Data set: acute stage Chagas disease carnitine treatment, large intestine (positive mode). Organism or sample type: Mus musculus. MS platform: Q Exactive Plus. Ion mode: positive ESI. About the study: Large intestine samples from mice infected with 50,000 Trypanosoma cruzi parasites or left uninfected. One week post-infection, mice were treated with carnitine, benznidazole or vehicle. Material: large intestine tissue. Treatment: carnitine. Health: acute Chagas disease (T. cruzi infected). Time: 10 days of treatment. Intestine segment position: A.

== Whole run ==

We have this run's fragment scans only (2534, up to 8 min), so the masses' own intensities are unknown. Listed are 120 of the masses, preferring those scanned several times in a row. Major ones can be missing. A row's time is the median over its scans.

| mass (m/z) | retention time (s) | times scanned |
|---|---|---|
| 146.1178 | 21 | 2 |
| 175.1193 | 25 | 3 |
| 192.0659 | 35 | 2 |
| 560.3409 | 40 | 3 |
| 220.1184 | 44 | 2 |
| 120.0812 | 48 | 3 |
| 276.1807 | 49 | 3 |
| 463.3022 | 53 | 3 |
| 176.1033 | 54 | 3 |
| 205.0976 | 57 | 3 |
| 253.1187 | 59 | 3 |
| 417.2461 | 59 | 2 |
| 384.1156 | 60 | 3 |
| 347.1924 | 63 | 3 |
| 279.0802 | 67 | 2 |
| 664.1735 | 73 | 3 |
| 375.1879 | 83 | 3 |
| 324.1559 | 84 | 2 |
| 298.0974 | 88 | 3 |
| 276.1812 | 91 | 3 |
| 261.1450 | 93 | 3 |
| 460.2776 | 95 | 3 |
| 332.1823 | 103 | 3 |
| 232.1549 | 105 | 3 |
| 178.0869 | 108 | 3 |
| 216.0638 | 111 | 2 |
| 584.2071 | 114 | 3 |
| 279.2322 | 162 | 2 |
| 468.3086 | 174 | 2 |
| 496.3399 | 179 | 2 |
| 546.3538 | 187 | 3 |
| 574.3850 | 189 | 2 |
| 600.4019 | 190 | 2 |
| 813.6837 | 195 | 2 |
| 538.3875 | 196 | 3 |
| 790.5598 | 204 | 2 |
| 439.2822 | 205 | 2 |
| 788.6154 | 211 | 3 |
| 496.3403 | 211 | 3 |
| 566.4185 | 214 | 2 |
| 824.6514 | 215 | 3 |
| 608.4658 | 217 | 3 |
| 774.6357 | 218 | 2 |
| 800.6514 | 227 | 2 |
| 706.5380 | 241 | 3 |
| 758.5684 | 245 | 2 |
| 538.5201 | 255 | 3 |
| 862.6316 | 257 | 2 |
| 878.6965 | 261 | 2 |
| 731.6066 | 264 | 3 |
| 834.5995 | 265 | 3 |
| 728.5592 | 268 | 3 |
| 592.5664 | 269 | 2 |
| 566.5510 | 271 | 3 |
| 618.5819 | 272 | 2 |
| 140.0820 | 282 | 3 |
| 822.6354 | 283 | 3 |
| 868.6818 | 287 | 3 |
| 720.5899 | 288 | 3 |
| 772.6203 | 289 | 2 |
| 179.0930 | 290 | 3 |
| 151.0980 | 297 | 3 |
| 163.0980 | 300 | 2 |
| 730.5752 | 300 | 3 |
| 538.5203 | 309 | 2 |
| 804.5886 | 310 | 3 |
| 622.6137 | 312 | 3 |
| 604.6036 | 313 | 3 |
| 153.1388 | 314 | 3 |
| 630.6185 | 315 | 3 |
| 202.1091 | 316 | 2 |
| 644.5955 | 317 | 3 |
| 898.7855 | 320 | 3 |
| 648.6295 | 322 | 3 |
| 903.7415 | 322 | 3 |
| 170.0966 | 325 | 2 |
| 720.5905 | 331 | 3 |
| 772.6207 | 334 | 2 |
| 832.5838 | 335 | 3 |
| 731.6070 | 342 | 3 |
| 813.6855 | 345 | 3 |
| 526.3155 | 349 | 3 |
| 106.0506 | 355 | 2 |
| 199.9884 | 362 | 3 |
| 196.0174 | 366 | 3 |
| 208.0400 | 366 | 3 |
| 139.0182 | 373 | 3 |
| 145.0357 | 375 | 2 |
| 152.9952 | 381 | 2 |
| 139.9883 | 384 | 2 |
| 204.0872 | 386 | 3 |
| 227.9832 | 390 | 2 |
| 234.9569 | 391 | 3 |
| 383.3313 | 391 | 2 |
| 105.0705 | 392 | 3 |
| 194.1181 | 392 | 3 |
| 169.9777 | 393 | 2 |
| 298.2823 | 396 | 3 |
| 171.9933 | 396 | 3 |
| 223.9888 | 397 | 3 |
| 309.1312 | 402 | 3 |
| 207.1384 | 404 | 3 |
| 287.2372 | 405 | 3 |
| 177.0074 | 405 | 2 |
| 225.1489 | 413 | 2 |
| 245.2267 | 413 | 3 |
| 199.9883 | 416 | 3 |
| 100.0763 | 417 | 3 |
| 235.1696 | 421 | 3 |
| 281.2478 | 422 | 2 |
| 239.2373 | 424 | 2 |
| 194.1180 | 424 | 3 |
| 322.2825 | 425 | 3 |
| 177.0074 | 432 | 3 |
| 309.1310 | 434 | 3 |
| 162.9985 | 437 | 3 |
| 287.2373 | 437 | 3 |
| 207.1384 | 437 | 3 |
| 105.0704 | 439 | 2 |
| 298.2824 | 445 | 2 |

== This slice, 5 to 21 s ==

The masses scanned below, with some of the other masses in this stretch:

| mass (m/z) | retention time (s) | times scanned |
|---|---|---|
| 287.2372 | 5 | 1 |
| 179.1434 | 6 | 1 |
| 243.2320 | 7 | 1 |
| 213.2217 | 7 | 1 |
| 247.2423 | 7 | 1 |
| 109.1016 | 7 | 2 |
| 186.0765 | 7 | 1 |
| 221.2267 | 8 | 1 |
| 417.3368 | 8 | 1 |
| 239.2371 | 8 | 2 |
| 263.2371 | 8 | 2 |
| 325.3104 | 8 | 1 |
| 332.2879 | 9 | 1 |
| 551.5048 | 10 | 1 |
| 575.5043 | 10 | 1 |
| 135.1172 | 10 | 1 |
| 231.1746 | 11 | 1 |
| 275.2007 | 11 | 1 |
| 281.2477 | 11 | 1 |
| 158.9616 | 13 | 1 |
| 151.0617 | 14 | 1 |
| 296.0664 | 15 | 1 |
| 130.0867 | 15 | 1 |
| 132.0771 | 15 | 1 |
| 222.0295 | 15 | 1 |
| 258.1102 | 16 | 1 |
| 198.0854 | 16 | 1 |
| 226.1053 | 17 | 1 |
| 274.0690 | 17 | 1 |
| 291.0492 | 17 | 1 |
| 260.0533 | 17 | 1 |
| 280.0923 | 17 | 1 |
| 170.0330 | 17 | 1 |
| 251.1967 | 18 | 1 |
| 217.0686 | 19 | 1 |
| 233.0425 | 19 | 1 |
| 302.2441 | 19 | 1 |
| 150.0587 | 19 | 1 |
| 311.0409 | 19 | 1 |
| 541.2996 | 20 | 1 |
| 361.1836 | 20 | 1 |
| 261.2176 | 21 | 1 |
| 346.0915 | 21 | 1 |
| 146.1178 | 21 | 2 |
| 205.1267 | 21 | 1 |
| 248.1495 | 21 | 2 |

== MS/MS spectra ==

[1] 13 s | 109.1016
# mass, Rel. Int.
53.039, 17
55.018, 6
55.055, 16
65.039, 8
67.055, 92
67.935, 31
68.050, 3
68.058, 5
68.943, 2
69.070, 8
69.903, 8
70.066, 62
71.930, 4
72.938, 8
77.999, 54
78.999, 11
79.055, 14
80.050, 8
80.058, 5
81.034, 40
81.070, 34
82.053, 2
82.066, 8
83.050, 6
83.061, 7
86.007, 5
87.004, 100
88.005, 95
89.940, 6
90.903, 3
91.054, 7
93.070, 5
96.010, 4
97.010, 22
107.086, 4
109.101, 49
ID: Precursor loses C2H4 to 81.070, C3H6 to 67.055, C4H8 to 53.039. Low-mass fragments fit 81.070 C6H9+, 79.055 C6H7+, 67.055 C5H7+, 55.055 C4H7+, 53.039 C4H5+. No formula scored well. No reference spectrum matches.

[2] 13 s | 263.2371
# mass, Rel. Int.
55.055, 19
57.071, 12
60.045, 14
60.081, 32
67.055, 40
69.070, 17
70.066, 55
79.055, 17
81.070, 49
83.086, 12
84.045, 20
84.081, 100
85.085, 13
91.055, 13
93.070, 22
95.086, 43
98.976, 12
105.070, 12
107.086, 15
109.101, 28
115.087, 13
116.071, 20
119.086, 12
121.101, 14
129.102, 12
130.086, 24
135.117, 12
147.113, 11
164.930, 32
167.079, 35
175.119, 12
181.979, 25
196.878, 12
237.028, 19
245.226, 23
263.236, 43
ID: Low-mass fragments fit 109.101 C8H13+, 95.086 C7H11+, 81.070 C6H9+, 67.055 C5H7+, 60.081 C3H10N+. No formula scored well. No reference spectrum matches.

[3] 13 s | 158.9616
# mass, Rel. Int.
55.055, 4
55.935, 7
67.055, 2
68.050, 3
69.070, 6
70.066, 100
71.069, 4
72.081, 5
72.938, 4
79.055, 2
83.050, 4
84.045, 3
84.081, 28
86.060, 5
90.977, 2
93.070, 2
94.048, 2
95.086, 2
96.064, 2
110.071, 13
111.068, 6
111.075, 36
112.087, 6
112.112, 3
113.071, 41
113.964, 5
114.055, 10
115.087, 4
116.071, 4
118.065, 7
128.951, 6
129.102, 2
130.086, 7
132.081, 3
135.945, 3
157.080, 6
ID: No formula scored well. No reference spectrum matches.

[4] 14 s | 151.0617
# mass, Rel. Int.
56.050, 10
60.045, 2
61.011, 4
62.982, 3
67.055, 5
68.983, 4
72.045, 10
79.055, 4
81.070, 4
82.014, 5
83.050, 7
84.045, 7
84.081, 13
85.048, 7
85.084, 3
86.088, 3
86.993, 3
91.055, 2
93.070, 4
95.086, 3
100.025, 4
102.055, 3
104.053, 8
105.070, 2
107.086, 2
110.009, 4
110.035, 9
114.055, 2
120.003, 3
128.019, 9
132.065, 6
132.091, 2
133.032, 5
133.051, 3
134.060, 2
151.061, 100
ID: Precursor loses H2O to 133.051. Best ion formula, uncertain: C6H7N4O+.

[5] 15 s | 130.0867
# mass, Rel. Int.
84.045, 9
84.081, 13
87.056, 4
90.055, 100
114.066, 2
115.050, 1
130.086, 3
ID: Precursor loses CH2O2 to 84.081. Fragments: 90.055 C3H8NO2+, 84.081 C5H10N+, 84.045 C4H6NO+. C6H12NO2+; most likely C6H11NO2 as [M+H]+. No structure assigned.

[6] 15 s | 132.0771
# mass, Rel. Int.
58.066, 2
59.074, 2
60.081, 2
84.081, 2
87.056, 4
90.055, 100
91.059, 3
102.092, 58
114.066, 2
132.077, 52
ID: Peaks explained: 90.055 C3H8NO2+, 87.056 C3H7N2O+. Likely Creatine, CN(CC(=O)O)C(=N)N (C4H9N3O2, [M+H]+).
Structure candidates for C4H9N3O2 [M+H]+, most likely first:
  Creatine, CN(CC(=O)O)C(=N)N 0.73
  2-carbamimidamidopropanoic acid, CC(NC(=N)N)C(=O)O 0.04
  other 0.23

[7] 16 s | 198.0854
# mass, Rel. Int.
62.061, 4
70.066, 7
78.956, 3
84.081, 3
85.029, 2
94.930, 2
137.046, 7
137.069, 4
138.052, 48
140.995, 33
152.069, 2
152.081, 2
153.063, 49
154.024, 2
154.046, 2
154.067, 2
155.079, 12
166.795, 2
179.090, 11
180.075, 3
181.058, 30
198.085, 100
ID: Precursor loses NH3 to 181.058, HNCO to 155.079, CH3NO to 153.063. Assigned product ions: 153.063 C5H10N2NaO2+, 138.052 C5H9NNaO2+. Likely Citrulline, NC(=O)NCCCC(N)C(=O)O (C6H13N3O3, [M+Na]+). Class: Carboxylic acids and derivatives.
Structure candidates for C6H13N3O3 [M+Na]+, most likely first:
  Citrulline, NC(=O)NCCCC(N)C(=O)O 0.84
  other 0.16

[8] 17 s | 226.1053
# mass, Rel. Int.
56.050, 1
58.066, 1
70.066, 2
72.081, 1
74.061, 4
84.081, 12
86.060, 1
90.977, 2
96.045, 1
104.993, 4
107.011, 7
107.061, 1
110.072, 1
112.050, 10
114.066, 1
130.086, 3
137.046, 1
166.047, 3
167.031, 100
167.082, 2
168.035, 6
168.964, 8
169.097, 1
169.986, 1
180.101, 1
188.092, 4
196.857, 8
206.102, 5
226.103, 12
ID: Precursor loses C3H9N to 167.031. [M+Na]+ of C9H17NO4; best candidate, uncertain: Acetylcarnitine, CC(=O)OC(CC(=O)O)C[N+](C)(C)C.
Structure candidates for C9H18NO4 [M+Na]+, most likely first:
  Acetylcarnitine, CC(=O)OC(CC(=O)O)C[N+](C)(C)C 0.51
  other 0.49

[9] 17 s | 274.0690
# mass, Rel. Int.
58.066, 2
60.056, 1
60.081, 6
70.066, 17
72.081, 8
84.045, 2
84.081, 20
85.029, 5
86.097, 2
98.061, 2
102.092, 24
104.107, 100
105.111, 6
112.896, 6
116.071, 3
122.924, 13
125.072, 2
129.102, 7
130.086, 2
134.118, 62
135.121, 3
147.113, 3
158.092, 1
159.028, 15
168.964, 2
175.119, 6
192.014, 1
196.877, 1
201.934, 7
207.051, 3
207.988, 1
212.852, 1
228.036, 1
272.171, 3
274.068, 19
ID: Best ion formula, uncertain: C9H17KNO6+. This ion alone may not settle the call.

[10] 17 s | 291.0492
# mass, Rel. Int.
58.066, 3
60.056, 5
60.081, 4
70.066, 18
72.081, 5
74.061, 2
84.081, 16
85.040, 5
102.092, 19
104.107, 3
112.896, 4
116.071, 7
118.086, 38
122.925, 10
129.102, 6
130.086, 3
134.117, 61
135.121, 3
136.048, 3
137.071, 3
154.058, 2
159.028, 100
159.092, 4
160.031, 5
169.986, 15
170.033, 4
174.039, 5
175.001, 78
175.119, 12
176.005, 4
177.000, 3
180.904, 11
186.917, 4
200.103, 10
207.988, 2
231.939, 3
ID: Low-mass fragments fit 116.071 C5H10NO2+, 84.081 C5H10N+, 70.066 C4H8N+. No formula scored well. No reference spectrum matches.

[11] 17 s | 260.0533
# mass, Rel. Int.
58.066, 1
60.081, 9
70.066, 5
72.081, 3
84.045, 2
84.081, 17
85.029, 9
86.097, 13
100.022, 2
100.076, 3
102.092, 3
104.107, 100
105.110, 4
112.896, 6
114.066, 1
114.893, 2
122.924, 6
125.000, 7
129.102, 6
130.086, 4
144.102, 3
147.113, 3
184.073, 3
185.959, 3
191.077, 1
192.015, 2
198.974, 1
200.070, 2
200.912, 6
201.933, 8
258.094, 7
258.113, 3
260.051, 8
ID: Best ion formula, uncertain: C6H15NO8P+. The call may need more than this one scan.
Structure candidates for C6H14NO8P [M+H]+, most likely first:
  glycero-3-phosphoserine, NC(COP(=O)(O)OCC(O)CO)C(=O)O 0.39
  other 0.61

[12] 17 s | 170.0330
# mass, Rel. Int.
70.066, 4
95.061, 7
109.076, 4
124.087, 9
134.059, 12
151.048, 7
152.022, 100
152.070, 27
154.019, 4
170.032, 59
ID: Elutes with scan 6, and the two masses fit one molecule, C4H9N3O2, as [M+H]+ there and [M+K]+ here. Precursor loses H2O to 152.022. [M+K]+ of C4H9N3O2; best candidate, uncertain: Creatine, CN(CC(=O)O)C(=N)N. Class: Carboxylic acids and derivatives. This ion alone may not settle the call.

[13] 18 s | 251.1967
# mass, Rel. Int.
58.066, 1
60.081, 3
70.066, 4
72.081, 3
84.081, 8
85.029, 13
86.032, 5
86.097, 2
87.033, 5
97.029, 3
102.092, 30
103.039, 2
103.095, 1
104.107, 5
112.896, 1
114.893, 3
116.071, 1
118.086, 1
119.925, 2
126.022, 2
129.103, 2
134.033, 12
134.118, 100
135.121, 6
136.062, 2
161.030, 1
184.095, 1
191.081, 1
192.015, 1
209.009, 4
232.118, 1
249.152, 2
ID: The ion is C11H27N2O4+. Class: Carboxylic acids and derivatives. This scan alone may not settle the call.
Structure candidates for C11H23NO4 [M+NH4]+, most likely first:
  tert-butyl N,N-bis(2-methoxyethyl)carbamate, COCCN(CCOC)C(=O)OC(C)(C)C 0.25
  other 0.75

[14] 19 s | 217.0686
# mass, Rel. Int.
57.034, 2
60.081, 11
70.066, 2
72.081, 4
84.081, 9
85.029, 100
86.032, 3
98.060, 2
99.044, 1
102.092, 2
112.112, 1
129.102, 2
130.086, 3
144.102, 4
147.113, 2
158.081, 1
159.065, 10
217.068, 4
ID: No formula scored well. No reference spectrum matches.

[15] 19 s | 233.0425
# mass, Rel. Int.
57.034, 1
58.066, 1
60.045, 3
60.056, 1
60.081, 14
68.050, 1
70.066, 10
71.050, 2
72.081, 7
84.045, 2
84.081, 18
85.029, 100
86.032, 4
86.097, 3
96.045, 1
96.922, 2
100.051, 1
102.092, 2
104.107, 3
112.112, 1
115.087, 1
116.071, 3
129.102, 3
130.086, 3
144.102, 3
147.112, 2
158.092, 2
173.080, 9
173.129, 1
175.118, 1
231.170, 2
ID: Low-mass fragments fit 85.029 C4H5O2+, 84.081 C5H10N+, 72.081 C4H10N+, 70.066 C4H8N+. No formula scored well. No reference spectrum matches.

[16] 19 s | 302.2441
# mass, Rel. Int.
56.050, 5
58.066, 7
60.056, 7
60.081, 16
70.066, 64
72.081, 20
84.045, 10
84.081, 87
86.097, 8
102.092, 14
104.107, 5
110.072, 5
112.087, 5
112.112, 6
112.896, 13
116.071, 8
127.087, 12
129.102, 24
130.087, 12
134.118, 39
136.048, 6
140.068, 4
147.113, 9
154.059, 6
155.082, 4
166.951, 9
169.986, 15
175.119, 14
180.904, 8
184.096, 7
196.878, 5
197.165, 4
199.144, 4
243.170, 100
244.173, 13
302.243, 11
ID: Precursor loses C3H9N to 243.170. Best ion formula, uncertain: C15H32N3O3+.

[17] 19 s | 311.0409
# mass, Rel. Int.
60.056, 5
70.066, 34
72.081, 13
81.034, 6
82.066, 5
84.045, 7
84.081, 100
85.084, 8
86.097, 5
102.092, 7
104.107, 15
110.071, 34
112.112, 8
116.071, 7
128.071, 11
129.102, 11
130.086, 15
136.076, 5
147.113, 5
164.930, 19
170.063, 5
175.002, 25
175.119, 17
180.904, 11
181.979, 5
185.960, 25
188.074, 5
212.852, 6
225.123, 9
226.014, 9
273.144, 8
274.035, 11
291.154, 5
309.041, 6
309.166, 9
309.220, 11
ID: Low-mass fragments fit 110.071 C5H8N3+, 104.107 C5H14NO+, 84.081 C5H10N+, 72.081 C4H10N+, 70.066 C4H8N+. No formula scored well. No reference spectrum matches.

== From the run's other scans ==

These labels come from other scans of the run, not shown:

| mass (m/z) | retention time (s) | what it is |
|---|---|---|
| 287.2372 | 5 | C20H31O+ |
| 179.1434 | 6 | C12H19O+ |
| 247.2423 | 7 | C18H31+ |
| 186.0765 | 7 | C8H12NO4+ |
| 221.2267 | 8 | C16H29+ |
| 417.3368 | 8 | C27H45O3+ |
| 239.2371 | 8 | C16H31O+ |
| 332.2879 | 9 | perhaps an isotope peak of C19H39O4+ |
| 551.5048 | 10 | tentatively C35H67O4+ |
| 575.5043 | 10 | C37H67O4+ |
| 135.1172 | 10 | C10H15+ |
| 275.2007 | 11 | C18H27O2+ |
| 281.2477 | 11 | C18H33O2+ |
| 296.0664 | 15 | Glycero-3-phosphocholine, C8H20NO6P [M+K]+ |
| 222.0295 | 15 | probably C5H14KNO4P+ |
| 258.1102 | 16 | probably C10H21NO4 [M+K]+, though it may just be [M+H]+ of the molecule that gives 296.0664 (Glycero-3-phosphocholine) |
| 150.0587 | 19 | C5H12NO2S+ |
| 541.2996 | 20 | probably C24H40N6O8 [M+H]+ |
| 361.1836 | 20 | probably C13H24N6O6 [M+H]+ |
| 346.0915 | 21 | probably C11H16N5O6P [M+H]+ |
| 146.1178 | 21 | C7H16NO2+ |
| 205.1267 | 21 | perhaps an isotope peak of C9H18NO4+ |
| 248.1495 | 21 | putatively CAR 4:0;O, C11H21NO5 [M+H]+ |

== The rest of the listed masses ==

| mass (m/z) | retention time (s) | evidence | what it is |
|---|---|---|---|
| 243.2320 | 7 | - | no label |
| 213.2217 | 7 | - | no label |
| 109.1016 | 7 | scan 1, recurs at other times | no label (perhaps background, or a peak's tail) |
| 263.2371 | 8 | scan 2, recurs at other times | no label (perhaps background, or a peak's tail) |
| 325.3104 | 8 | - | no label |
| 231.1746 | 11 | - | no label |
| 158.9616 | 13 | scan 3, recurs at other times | no label (perhaps background, or a peak's tail) |
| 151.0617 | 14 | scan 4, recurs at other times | tentatively C6H7N4O+ (perhaps background, or a peak's tail) |
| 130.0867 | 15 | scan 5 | probably C6H11NO2 [M+H]+ |
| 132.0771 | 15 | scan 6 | likely Creatine, C4H9N3O2 [M+H]+ |
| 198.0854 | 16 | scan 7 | likely Citrulline, C6H13N3O3 [M+Na]+ |
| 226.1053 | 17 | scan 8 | tentatively Acetylcarnitine, C9H17NO4 [M+Na]+ |
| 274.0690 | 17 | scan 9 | tentatively C9H17KNO6+ |
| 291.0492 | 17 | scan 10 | no label |
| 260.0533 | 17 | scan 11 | tentatively C6H15NO8P+ |
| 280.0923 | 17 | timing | probably [M+Na]+ of the molecule that gives 296.0664 (Glycero-3-phosphocholine) |
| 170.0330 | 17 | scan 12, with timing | probably [M+K]+ of the molecule that gives 132.0771 (likely Creatine) |
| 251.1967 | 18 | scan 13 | probably C11H27N2O4+ |
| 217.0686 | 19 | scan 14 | no label |
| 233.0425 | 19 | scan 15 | no label |
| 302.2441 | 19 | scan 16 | tentatively C15H32N3O3+ |
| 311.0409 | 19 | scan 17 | no label |
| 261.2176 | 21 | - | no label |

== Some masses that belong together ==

- At 15 s, 2 masses probably come from one molecule, Glycero-3-phosphocholine (C8H20NO6P): 296.0664 [M+K]+ and 280.0923 [M+Na]+.
- At 15 s, 2 masses probably come from one molecule, likely Creatine (C4H9N3O2): 132.0771 [M+H]+ and 170.0330 [M+K]+.